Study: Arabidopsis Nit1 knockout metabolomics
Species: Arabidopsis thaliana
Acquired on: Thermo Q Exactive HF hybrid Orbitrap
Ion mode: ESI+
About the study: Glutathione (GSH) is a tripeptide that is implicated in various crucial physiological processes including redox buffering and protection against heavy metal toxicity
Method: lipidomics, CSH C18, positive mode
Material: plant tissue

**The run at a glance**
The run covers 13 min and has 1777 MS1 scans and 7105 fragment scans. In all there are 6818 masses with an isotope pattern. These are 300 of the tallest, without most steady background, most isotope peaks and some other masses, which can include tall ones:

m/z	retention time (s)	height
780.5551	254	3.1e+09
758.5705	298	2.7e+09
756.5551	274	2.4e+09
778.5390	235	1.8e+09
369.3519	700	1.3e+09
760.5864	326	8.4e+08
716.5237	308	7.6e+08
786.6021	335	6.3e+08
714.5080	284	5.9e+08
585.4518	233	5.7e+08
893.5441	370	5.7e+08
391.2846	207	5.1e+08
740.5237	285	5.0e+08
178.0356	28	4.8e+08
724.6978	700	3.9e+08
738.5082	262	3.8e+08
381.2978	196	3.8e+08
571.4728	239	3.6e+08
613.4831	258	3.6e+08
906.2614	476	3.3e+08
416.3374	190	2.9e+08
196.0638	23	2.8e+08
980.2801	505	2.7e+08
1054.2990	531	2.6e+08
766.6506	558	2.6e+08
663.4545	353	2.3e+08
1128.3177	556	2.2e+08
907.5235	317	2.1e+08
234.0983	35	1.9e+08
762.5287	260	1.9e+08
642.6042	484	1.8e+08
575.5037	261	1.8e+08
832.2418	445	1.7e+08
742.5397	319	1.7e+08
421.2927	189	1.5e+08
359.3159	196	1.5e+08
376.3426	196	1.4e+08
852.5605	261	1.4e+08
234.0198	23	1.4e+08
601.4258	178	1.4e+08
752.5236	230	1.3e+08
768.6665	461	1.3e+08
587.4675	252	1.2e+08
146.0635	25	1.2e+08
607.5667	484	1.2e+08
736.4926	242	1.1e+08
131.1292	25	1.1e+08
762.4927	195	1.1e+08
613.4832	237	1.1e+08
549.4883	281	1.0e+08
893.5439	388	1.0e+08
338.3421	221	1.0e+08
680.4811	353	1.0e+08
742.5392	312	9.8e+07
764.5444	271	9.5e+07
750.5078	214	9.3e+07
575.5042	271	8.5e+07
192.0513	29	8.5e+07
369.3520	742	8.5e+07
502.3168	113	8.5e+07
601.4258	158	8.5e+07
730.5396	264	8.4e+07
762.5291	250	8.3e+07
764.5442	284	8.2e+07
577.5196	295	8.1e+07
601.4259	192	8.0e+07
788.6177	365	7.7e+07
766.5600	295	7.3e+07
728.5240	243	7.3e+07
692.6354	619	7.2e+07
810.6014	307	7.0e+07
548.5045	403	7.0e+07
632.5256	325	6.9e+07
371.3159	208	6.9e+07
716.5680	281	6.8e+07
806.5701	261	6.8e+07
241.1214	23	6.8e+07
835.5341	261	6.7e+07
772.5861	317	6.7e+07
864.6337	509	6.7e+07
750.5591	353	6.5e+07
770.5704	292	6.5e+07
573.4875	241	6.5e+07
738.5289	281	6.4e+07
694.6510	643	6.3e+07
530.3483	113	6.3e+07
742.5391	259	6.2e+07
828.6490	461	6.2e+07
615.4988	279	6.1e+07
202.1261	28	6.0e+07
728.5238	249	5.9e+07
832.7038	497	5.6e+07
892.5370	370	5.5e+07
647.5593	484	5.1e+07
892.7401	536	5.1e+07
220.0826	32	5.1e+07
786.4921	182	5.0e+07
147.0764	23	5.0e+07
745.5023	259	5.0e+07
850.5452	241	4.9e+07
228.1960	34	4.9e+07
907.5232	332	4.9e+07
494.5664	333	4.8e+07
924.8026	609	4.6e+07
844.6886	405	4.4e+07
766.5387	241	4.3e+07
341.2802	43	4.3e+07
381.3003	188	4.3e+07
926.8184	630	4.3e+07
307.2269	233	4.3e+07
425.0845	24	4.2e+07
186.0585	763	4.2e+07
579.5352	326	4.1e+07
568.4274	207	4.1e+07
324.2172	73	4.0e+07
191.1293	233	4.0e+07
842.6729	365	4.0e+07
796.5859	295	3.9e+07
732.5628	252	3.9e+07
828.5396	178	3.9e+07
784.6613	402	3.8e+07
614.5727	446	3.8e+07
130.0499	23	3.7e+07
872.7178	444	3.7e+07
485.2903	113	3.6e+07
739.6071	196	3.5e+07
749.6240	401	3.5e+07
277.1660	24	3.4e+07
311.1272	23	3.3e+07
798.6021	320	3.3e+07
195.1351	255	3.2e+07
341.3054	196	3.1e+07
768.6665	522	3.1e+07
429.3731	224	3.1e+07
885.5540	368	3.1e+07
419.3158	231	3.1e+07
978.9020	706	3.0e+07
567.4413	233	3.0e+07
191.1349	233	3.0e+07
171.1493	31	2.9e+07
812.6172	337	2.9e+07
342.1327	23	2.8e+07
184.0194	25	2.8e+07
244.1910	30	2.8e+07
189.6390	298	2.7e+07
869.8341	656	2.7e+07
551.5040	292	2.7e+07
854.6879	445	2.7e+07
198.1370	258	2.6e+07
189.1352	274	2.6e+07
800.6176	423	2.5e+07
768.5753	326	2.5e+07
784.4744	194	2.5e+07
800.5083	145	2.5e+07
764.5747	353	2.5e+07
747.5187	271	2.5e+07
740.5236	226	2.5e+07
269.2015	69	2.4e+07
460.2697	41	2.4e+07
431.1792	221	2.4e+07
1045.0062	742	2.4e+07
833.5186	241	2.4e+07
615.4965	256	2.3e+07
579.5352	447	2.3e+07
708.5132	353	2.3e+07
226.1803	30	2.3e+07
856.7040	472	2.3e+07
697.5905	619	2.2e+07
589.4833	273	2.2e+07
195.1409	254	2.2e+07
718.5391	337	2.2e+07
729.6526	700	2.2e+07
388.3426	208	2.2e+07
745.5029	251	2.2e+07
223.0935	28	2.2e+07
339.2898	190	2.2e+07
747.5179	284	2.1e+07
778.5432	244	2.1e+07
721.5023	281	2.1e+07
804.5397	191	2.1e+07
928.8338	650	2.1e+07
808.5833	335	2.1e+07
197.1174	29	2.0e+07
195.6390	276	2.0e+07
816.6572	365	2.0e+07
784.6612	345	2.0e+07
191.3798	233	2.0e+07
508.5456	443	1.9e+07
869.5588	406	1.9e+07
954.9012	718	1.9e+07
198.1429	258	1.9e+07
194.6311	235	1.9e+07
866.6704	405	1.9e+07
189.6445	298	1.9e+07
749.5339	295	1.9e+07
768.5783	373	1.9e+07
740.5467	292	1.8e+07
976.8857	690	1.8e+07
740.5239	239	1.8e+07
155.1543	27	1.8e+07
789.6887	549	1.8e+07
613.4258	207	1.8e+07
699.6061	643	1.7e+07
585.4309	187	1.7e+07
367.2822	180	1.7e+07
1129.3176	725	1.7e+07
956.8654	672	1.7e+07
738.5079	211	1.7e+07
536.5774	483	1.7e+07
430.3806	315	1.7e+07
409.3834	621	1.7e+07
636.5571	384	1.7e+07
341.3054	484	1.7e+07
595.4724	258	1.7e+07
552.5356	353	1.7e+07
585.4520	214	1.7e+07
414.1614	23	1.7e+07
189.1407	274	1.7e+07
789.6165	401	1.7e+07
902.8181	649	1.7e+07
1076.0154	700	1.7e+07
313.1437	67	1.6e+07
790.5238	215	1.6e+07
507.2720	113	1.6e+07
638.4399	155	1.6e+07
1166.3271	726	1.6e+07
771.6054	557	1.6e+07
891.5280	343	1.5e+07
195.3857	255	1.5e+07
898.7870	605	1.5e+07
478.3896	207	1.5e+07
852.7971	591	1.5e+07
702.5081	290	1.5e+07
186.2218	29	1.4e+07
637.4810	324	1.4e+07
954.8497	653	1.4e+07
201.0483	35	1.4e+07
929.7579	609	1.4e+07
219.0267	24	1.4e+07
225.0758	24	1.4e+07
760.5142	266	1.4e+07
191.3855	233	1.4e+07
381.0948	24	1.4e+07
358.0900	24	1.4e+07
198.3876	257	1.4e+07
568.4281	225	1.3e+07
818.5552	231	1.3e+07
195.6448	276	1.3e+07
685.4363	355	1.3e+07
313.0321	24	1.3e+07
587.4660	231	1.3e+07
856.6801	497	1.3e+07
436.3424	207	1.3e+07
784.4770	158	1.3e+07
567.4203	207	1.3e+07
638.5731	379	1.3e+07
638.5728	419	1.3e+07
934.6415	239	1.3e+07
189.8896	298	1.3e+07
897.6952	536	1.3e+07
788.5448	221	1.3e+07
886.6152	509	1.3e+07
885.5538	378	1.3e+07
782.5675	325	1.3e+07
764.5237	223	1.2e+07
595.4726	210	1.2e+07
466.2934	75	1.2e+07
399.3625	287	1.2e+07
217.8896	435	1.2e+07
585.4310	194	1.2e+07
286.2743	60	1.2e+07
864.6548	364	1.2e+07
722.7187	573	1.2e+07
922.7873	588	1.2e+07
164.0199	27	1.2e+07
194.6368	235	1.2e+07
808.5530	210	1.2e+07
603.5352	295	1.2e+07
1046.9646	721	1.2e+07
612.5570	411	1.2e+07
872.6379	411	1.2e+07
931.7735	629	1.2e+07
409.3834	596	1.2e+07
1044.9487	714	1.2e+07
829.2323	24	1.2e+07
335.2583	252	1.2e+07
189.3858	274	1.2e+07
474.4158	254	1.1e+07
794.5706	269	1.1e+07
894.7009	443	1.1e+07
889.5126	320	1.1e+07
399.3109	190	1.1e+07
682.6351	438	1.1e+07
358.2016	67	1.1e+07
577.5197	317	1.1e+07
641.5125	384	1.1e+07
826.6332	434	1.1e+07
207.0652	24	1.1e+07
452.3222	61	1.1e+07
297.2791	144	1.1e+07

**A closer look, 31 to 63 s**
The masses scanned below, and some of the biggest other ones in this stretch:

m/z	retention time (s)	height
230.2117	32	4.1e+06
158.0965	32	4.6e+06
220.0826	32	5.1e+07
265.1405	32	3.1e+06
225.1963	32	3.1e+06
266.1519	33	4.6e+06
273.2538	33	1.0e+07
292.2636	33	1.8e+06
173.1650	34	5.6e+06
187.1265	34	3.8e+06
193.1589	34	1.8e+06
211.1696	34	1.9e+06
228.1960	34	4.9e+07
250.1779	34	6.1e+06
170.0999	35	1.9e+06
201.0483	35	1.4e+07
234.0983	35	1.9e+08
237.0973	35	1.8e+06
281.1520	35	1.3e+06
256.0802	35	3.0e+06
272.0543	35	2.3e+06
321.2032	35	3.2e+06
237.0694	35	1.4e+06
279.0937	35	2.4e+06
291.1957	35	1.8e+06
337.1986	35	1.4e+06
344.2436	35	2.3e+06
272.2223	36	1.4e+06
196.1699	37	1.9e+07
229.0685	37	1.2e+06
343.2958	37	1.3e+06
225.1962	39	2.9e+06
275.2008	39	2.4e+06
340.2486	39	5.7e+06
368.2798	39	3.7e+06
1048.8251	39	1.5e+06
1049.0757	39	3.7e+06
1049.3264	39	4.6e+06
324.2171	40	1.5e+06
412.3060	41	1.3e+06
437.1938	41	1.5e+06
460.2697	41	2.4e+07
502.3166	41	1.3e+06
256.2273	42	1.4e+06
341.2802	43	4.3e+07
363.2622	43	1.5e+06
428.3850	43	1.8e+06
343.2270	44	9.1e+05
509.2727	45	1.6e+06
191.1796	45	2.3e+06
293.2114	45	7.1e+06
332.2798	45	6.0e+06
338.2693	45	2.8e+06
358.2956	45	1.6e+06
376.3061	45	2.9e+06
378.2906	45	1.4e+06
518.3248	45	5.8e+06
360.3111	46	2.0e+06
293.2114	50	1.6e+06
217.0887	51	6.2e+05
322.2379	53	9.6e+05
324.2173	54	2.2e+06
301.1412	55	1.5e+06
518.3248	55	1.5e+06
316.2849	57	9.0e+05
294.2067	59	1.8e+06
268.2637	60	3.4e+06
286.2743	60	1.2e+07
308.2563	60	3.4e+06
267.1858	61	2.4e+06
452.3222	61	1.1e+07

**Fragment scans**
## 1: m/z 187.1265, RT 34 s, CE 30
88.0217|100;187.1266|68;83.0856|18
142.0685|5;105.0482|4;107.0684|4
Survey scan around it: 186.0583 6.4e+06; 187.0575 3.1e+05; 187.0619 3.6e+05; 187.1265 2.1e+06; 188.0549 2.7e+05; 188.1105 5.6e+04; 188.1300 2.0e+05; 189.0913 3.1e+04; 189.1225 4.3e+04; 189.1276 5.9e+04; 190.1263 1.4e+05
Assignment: Likely 3-cyclohexyl-1,1-dimethylthiourea, CN(C)C(=S)NC1CCCCC1 (C9H18N2S, [M+H]+).
Fragment ions: 83.0856 C6H11+ (piece *C1CCCCC1) | 88.0217 C3H6NS+ loss of C6H13N | 105.0482 C3H9N2S+ loss of C6H10 | 142.0685 C7H12NS+ loss of C2H7N | 187.1266 C9H19N2S+ precursor
Structure candidates for C9H18N2S [M+H]+, most likely first: 3-cyclohexyl-1,1-dimethylthiourea, CN(C)C(=S)NC1CCCCC1, p=0.75 | something else, p=0.25

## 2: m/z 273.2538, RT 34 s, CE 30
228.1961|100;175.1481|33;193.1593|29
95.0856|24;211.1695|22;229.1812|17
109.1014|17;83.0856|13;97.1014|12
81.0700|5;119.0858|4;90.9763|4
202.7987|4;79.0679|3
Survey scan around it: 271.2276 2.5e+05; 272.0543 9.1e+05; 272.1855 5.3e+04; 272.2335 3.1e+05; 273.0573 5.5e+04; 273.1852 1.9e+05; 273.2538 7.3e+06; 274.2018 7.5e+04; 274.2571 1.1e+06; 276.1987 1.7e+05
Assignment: Ion formula probably C15H33N2O2+. Another ion of the same compound would help confirm this.
Fragment ions: 81.0700 C6H9+ | 83.0856 C6H11+ loss of C9H22N2O2 | 95.0856 C7H11+ | 97.1014 C7H13+ loss of C8H20N2O2 | 109.1014 C8H13+ | 119.0858 C9H11+ | 228.1961 C13H26NO2+ loss of C2H7N

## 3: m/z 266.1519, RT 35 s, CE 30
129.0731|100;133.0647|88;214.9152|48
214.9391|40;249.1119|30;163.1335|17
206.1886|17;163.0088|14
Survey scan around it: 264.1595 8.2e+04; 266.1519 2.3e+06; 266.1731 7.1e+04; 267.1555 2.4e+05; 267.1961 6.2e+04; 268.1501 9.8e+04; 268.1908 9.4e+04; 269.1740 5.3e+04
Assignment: Reads as siloxane background ion. A better scan would help confirm this.

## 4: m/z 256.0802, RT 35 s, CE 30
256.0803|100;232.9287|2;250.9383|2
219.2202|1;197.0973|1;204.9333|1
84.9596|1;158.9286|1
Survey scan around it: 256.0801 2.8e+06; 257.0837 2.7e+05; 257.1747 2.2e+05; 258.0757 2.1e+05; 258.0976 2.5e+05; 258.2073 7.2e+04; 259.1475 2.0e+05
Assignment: Ion formula C10H19NNaOS2+; adduct and structure open. Another ion of the same compound would help confirm this.

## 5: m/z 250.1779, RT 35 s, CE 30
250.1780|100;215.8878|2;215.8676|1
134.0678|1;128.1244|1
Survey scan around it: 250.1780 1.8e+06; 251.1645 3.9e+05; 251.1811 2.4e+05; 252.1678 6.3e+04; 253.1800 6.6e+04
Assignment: Ion formula C13H25NNaO2+; adduct and structure open. Another ion of the same compound would help confirm this.

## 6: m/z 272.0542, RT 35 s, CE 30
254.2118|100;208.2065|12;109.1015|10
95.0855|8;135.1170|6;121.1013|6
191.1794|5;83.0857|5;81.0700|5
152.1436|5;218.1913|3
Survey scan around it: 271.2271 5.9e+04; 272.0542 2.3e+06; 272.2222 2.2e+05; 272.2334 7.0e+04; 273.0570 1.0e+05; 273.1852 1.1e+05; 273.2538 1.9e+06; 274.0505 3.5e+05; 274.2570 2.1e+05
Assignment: Elutes with scan 4, and together they fit one molecule, C10H19NOS2, as [M+Na]+ there and [M+K]+ here. The ion is then C10H19KNOS2+.

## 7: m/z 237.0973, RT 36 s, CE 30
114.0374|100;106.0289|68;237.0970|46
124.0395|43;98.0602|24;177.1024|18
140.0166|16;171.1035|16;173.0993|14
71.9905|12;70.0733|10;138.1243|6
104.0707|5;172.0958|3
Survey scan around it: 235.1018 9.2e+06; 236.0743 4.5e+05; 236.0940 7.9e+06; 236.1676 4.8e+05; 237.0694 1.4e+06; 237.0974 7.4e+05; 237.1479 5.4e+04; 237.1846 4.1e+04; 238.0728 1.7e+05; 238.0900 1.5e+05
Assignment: By mass alone: 124.0395 C6H6NO2+, 104.0707 C4H10NO2+, 98.0602 C5H8NO+. The spectrum may be mixed.

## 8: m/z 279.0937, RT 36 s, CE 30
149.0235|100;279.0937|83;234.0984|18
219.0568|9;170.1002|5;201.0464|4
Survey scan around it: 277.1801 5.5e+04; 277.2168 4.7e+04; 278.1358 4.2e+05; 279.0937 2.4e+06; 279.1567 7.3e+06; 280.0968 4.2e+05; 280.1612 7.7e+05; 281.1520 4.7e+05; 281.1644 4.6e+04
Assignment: Ion formula C18H16OP+; adduct and structure open. Much of the strong signal is not assigned to this ion. The spectrum may be mixed.

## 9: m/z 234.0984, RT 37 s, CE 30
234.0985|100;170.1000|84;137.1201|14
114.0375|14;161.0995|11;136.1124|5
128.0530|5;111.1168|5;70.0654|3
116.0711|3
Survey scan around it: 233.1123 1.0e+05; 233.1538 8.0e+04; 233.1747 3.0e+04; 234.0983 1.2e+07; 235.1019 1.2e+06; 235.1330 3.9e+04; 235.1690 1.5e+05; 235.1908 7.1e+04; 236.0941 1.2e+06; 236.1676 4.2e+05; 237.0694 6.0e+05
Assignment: Elutes with scan 4, and together they fit one molecule, C10H19NOS2, as [M+Na]+ there and [M+H]+ here. C10H19NOS2, [M+H]+: 1-isothiocyanato-8-methanesulfinyloctane or an isomer (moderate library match). CS(=O)CCCCCCCCN=C=S.
Fragment ions: 114.0375 C5H8NS+ loss of C5H12OS | 128.0530 C6H10NS+ loss of C4H10OS | 136.1124 C9H14N+ | 161.0995 C8H17OS+ loss of C2H3NS | 170.1000 C9H16NS+ loss of CH4OS | 234.0985 C10H20NOS2+ precursor

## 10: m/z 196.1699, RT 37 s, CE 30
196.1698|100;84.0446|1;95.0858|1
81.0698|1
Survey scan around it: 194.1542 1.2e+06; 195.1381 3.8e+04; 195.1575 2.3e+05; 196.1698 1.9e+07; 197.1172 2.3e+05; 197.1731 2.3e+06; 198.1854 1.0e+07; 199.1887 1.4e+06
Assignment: Ion formula C12H22NO+; adduct and structure open.
Fragment ions: 81.0698 C6H9+ loss of C6H13NO | 84.0446 C4H6NO+ loss of C8H16 | 95.0858 C7H11+ loss of C5H11NO | 196.1698 C12H22NO+ precursor

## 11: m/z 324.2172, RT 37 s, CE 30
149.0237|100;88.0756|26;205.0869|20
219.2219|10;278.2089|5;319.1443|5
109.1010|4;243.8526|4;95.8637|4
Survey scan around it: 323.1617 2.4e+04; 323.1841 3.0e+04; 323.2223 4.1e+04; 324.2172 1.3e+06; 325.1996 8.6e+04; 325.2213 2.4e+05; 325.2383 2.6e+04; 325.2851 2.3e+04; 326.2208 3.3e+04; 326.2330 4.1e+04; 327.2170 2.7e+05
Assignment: Ion formula C18H30NO4+; adduct and structure open.
Fragment ions: 109.1010 C8H13+ | 149.0237 C8H5O3+

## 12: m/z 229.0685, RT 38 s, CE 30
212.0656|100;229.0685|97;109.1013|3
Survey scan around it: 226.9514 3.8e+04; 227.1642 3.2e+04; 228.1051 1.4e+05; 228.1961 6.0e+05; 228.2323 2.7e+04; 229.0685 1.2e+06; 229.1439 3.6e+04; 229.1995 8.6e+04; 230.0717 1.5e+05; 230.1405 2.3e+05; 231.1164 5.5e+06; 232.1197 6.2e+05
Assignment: C14H13OS+; most likely C14H12OS as [M+H]+. No structure assigned.
Fragment ions: 212.0656 C14H12S+• | 229.0685 C14H13OS+ precursor
Structure candidates for C14H12OS [M+H]+, most likely first: 2,8-dimethyldibenzothiophene 5-oxide, Cc1ccc2c(c1)-c1cc(C)ccc1S2=O, p=0.17 | 2-methyl-9H-thioxanthene 10-oxide, Cc1ccc2c(c1)Cc1ccccc1S2=O, p=0.05 | 2-methylsulfinyl-9H-fluorene, CS(=O)c1ccc2c(c1)Cc1ccccc1-2, p=0.03 | 3,7-dimethyldibenzothiophene 5-oxide, Cc1ccc2c(c1)S(=O)c1cc(C)ccc1-2, p=0.03 | something else, p=0.72

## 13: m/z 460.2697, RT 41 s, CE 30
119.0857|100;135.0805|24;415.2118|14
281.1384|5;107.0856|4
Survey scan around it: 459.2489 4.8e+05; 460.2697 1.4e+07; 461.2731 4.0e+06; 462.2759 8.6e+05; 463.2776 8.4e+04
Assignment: Ion formula probably C26H38NO6+. A better scan would help confirm this.
Fragment ions: 119.0857 C9H11+ | 135.0805 C9H11O+ | 281.1384 C15H21O5+ loss of C11H17NO | 415.2118 C24H31O6+ loss of C2H7N

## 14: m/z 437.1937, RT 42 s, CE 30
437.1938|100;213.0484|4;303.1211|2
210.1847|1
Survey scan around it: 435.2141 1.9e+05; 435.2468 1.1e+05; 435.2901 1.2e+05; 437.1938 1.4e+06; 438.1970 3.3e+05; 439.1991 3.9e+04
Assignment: Ion formula probably C24H30NaO6+. A better scan would help confirm this.

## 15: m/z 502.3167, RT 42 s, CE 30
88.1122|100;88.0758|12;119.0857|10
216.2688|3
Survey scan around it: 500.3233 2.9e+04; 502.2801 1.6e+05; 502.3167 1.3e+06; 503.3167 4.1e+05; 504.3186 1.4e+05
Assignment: By mass alone: 119.0857 C9H11+, 88.1122 C5H14N+, 88.0758 C4H10NO+. Formula candidates: C29H44NO6+ 0.88.

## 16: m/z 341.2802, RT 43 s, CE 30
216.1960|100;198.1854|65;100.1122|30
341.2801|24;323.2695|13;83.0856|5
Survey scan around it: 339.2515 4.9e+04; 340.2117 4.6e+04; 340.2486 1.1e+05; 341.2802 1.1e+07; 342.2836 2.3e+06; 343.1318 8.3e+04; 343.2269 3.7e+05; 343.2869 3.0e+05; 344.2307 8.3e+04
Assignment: Level 2: CUDA (internal standard) | C19H36N2O3 | [M+H]+ | O=C(O)CCCCCCCCCCCN=C(O)NC1CCCCC1 Chain isomers are possible.
Fragment ions: 83.0856 C6H11+ | 100.1122 C6H14N+ | 198.1854 C12H24NO+ loss of C7H13NO2 | 216.1960 C12H26NO2+ loss of C7H11NO | 323.2695 C19H35N2O2+ loss of H2O | 341.2801 C19H37N2O3+ precursor

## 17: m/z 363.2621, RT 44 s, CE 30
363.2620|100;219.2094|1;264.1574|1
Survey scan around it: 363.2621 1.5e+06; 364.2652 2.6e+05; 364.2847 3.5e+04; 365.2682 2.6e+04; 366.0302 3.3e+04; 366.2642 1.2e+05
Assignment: Elutes with scan 16, and the two masses fit one molecule, C19H36N2O3, as [M+H]+ there and [M+Na]+ here. [M+Na]+ of C19H36N2O3; a weak lead is CUDA (internal standard), O=C(O)CCCCCCCCCCCNC(=O)NC1CCCCC1 or something close to it. A better scan would help confirm this.
Fragment ions: 264.1574 C13H23NNaO3+ loss of C6H13N | 363.2620 C19H36N2NaO3+ precursor
Structure candidates for C19H36N2O3 [M+Na]+, most likely first: CUDA (internal standard), O=C(O)CCCCCCCCCCCNC(=O)NC1CCCCC1, p=0.14 | methyl 11-(cyclohexylcarbamoylamino)undecanoate, COC(=O)CCCCCCCCCCNC(=O)NC1CCCCC1, p=0.04 | something else, p=0.82

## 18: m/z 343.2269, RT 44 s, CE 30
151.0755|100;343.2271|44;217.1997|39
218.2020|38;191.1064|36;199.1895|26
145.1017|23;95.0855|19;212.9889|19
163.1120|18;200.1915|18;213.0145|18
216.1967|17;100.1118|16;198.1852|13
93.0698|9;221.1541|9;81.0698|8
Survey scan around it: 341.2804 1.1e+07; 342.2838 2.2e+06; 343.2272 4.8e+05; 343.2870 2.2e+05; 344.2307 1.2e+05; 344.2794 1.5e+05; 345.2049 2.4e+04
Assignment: Ion formula probably C22H31O3+.

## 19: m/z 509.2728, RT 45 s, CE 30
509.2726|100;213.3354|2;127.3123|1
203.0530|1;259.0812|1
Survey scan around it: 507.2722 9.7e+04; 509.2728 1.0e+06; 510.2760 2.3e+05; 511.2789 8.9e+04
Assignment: Ion formula probably C25H42NaO9+.

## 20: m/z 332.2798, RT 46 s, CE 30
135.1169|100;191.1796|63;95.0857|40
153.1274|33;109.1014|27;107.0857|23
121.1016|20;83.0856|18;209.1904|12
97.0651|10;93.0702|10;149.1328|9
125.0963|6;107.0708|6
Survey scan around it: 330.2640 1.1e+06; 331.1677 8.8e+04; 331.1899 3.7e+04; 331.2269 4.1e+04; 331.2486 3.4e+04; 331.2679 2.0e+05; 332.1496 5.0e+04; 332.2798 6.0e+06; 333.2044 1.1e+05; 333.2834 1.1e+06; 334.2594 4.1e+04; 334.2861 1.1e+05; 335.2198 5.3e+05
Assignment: C18H38NO4+; most likely C18H34O4 as [M+NH4]+. No structure assigned.
Fragment ions: 83.0856 C6H11+ | 93.0702 C7H9+ | 95.0857 C7H11+ | 97.0651 C6H9O+ | 107.0708 C4H11O3+ | 107.0857 C8H11+ | 109.1014 C8H13+ | 121.1016 C9H13+ | 125.0963 C8H13O+ | 135.1169 C10H15+ | 149.1328 C11H17+ | 153.1274 C10H17O+
Structure candidates for C18H34O4 [M+NH4]+, most likely first: CC(C)CC(C)(C#CC(C)(CC(C)C)OCCO)OCCO, p=0.29 | something else, p=0.71

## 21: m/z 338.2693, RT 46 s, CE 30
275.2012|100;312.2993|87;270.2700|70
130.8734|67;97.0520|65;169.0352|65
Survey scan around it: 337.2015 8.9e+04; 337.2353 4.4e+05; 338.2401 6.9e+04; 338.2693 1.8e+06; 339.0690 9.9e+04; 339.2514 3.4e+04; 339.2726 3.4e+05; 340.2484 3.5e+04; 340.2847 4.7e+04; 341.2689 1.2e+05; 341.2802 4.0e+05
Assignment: Ion formula probably C20H36NO3+.

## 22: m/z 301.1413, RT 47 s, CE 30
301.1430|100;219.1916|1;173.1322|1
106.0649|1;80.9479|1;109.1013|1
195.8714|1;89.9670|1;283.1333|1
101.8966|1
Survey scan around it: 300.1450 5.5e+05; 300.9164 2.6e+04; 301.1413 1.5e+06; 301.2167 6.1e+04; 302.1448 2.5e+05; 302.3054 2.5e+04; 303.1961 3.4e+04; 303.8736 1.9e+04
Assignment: Ion formula probably C16H22NaO4+. A better scan would help confirm this.

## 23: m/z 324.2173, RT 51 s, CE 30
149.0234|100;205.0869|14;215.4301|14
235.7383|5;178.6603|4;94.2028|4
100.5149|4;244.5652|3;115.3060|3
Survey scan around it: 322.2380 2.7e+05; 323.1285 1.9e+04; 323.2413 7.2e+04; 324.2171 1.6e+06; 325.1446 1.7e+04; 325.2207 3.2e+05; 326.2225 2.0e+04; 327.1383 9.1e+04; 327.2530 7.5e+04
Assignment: Ion formula C18H30NO4+; adduct and structure open.
Fragment ions: 149.0234 C8H5O3+

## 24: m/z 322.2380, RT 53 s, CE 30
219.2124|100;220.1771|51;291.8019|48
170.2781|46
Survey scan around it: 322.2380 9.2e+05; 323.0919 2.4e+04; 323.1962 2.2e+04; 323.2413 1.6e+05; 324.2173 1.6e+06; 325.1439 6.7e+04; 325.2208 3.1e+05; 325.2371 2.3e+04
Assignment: Ion formula C19H32NO3+; adduct and structure open. A better scan would help confirm this. Much of the strong signal is not assigned to this ion.

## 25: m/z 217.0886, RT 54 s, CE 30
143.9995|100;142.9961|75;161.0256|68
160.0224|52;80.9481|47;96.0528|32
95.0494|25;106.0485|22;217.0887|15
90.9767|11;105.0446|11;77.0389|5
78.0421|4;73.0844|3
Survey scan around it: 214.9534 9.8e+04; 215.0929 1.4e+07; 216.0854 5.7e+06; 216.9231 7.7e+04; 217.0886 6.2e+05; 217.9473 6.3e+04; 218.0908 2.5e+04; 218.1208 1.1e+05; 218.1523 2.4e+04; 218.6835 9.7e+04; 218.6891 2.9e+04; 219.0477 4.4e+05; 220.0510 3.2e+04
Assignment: Precursor loses C4H8 to 161.0256. By mass alone: 95.0494 C6H7O+.

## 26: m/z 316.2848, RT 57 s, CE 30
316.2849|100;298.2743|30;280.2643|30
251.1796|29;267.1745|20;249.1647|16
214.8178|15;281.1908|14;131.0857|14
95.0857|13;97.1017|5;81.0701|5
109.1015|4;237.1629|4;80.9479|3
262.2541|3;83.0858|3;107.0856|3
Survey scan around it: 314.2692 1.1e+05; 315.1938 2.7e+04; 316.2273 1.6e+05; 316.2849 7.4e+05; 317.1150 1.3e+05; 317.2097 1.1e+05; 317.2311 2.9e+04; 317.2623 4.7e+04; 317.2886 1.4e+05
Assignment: C18H38NO3+; most likely C18H37NO3 as [M+H]+. No structure assigned.
Fragment ions: 81.0701 C6H9+ | 83.0858 C6H11+ | 95.0857 C7H11+ | 97.1017 C7H13+ | 107.0856 C8H11+ | 109.1015 C8H13+ | 131.0857 C10H11+ | 262.2541 C18H32N+ loss of 3 H2O | 280.2643 C18H34NO+ loss of 2 H2O | 298.2743 C18H36NO2+ loss of H2O | 316.2849 C18H38NO3+ precursor

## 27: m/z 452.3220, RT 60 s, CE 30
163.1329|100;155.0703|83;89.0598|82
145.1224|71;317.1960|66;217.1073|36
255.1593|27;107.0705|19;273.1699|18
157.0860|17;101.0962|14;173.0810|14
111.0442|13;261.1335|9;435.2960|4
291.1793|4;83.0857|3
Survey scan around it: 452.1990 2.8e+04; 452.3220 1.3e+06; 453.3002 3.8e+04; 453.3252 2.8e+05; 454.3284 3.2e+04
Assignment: Likely Bis[2-(2-butoxyethoxy)ethyl] hexandioate, CCCCOCCOCCOC(=O)CCCCC(=O)OCCOCCOCCCC (C22H42O8, [M+NH4]+).
Fragment ions: 89.0598 C4H9O2+ | 101.0962 C6H13O+ (piece *CCOCCCC) | 107.0705 C4H11O3+ | 111.0442 C6H7O2+ | 145.1224 C8H17O2+ (piece *CCOCCOCCCC) | 155.0703 C8H11O3+ | 157.0860 C8H13O3+ | 163.1329 C8H19O3+ (piece *OCCOCCOCCCC) | 173.0810 C8H13O4+ | 217.1073 C10H17O5+ | 435.2960 C22H43O8+ loss of NH3
Structure candidates for C22H42O8 [M+NH4]+, most likely first: Bis[2-(2-butoxyethoxy)ethyl] hexandioate, CCCCOCCOCCOC(=O)CCCCC(=O)OCCOCCOCCCC, p=0.70 | bis[2-(2-butoxyethoxy)ethyl] 2-propylpropanedioate, CCCCOCCOCCOC(=O)C(CCC)C(=O)OCCOCCOCCCC, p=0.03 | something else, p=0.27

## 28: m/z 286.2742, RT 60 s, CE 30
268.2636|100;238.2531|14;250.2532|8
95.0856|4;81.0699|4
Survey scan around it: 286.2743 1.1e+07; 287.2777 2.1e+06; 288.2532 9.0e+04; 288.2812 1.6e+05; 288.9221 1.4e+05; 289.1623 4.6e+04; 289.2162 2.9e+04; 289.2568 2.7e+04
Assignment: C17H36NO2+; most likely C17H35NO2 as [M+H]+. No structure assigned.
Fragment ions: 95.0856 C7H11+ | 238.2531 C16H32N+ loss of CH4O2 | 250.2532 C17H32N+ loss of 2 H2O | 268.2636 C17H34NO+ loss of H2O

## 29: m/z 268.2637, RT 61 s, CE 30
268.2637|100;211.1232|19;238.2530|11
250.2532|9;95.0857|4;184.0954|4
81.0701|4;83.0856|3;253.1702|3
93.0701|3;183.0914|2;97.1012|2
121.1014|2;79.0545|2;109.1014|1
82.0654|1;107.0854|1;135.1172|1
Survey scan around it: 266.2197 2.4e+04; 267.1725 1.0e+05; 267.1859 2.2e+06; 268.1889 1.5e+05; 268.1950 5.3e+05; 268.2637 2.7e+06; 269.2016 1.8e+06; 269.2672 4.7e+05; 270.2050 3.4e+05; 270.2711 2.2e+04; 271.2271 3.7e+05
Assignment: Appears at about the same time as scan 28, and together they fit one molecule, C17H35NO2, as [M+H]+ there and [M+H-H2O]+ here. That would make the ion C17H34NO+.
Fragment ions: 79.0545 C6H7+ | 81.0701 C6H9+ loss of C11H25NO | 82.0654 C5H8N+ loss of C12H26O | 83.0856 C6H11+ loss of C11H23NO | 93.0701 C7H9+ | 95.0857 C7H11+ loss of C10H23NO | 97.1012 C7H13+ loss of C10H21NO | 107.0854 C8H11+ | 109.1014 C8H13+ loss of C9H21NO | 121.1014 C9H13+ | 135.1172 C10H15+ | 238.2530 C16H32N+ loss of CH2O | 250.2532 C17H32N+ loss of H2O | 268.2637 C17H34NO+ precursor

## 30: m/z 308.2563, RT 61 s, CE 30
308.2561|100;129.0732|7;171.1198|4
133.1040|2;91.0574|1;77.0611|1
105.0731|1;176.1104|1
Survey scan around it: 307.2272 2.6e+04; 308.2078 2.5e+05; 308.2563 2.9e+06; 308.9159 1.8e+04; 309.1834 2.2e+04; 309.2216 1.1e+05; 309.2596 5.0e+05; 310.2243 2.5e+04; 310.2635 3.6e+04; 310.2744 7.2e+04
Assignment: Elutes with scan 28, and the two masses fit one molecule, C17H35NO2, as [M+H]+ there and [M+Na]+ here. So this ion is probably C17H35NNaO2+.

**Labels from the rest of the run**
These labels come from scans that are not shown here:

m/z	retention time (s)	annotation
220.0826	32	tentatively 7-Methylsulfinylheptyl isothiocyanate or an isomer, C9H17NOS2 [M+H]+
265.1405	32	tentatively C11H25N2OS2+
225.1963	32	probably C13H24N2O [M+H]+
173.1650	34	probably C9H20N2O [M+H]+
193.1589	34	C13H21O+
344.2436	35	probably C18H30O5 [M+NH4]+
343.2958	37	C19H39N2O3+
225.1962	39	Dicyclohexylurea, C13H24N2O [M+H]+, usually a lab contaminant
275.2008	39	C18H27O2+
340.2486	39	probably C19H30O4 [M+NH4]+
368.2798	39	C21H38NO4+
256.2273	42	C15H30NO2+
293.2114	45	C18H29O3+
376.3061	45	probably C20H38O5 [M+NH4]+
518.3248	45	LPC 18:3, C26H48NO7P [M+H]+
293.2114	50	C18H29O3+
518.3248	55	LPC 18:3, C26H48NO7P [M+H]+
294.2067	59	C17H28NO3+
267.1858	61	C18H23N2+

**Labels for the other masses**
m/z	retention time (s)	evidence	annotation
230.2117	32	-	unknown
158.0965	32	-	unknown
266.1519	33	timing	probably [M+K]+ of the molecule that gives 250.1779 (C13H25NO2)
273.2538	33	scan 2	tentatively C15H33N2O2+
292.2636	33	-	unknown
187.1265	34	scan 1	likely 3-cyclohexyl-1,1-dimethylthiourea, C9H18N2S [M+H]+
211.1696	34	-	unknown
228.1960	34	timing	probably [M+H]+ of the molecule that gives 250.1779 (C13H25NO2)
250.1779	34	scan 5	probably C13H25NNaO2+, which with 228.1960 and 266.1519 fits [M+Na]+ of C13H25NO2
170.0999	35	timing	probably an in-source fragment of the molecule that gives 234.0983 (tentatively 1-isothiocyanato-8-methanesulfinyloctane or an isomer)
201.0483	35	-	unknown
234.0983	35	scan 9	tentatively 1-isothiocyanato-8-methanesulfinyloctane or an isomer, C10H19NOS2 [M+H]+
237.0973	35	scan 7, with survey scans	probably an isotope peak of 234.0983
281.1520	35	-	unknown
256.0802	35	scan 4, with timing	probably [M+Na]+ of the molecule that gives 234.0983 (tentatively 1-isothiocyanato-8-methanesulfinyloctane or an isomer)
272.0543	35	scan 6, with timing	probably [M+K]+ of the molecule that gives 234.0983 (tentatively 1-isothiocyanato-8-methanesulfinyloctane or an isomer)
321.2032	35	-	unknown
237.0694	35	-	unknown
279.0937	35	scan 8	probably C18H16OP+ (the spectrum may be mixed)
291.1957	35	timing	probably [M+H-2H2O]+ of the molecule that gives 344.2436 (C18H30O5)
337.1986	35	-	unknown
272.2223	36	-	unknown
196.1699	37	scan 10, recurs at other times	C12H22NO+ (perhaps background, or a peak's tail)
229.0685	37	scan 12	probably C14H12OS [M+H]+
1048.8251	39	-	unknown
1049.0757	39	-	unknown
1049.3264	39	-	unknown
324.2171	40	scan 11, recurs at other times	C18H30NO4+ (perhaps background, or a peak's tail)
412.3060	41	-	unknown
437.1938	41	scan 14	tentatively C24H30NaO6+
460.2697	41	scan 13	tentatively C26H38NO6+
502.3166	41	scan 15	unknown
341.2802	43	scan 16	putatively CUDA (internal standard) or an isomer, C19H36N2O3 [M+H]+, often an added standard
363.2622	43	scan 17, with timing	probably [M+Na]+ of the molecule that gives 341.2802 (putatively CUDA (internal standard) or an isomer), often an added standard
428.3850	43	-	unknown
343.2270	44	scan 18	tentatively C22H31O3+
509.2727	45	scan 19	tentatively C25H42NaO9+
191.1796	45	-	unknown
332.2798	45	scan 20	probably C18H34O4 [M+NH4]+
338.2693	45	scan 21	tentatively C20H36NO3+
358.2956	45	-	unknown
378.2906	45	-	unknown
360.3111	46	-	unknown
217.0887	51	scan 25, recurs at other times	unknown (perhaps background, or a peak's tail)
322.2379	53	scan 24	probably C19H32NO3+ (the spectrum may be mixed)
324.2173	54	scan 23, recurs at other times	C18H30NO4+ (perhaps background, or a peak's tail)
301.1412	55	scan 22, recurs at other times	tentatively C16H22NaO4+ (perhaps background, or a peak's tail)
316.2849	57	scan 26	probably C18H37NO3 [M+H]+
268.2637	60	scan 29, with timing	probably [M+H-H2O]+ of the molecule that gives 286.2743 (C17H35NO2)
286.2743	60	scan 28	probably C17H35NO2 [M+H]+
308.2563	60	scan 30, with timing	probably [M+Na]+ of the molecule that gives 286.2743 (C17H35NO2)
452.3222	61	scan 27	likely Bis[2-(2-butoxyethoxy)ethyl] hexandioate, C22H42O8 [M+NH4]+, usually a lab contaminant

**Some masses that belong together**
- At 34 s, 3 masses probably come from one molecule, C13H25NO2: 250.1779 [M+Na]+, 228.1960 [M+H]+ and 266.1519 [M+K]+.
- At 35 s, 4 masses probably come from one molecule, tentatively 1-isothiocyanato-8-methanesulfinyloctane or an isomer (C10H19NOS2): 234.0983 [M+H]+, 256.0802 [M+Na]+, 272.0543 [M+K]+ and 170.0999 fragment.
- At 35 s, 2 masses probably come from one molecule, C18H30O5: 344.2436 [M+NH4]+ and 291.1957 [M+H-2H2O]+.
- At 43 s, 2 masses probably come from one molecule, putatively CUDA (internal standard) or an isomer (C19H36N2O3), often an added standard: 341.2802 [M+H]+ and 363.2622 [M+Na]+.
- At 60 s, 3 masses probably come from one molecule, C17H35NO2: 286.2743 [M+H]+, 308.2563 [M+Na]+ and 268.2637 [M+H-H2O]+.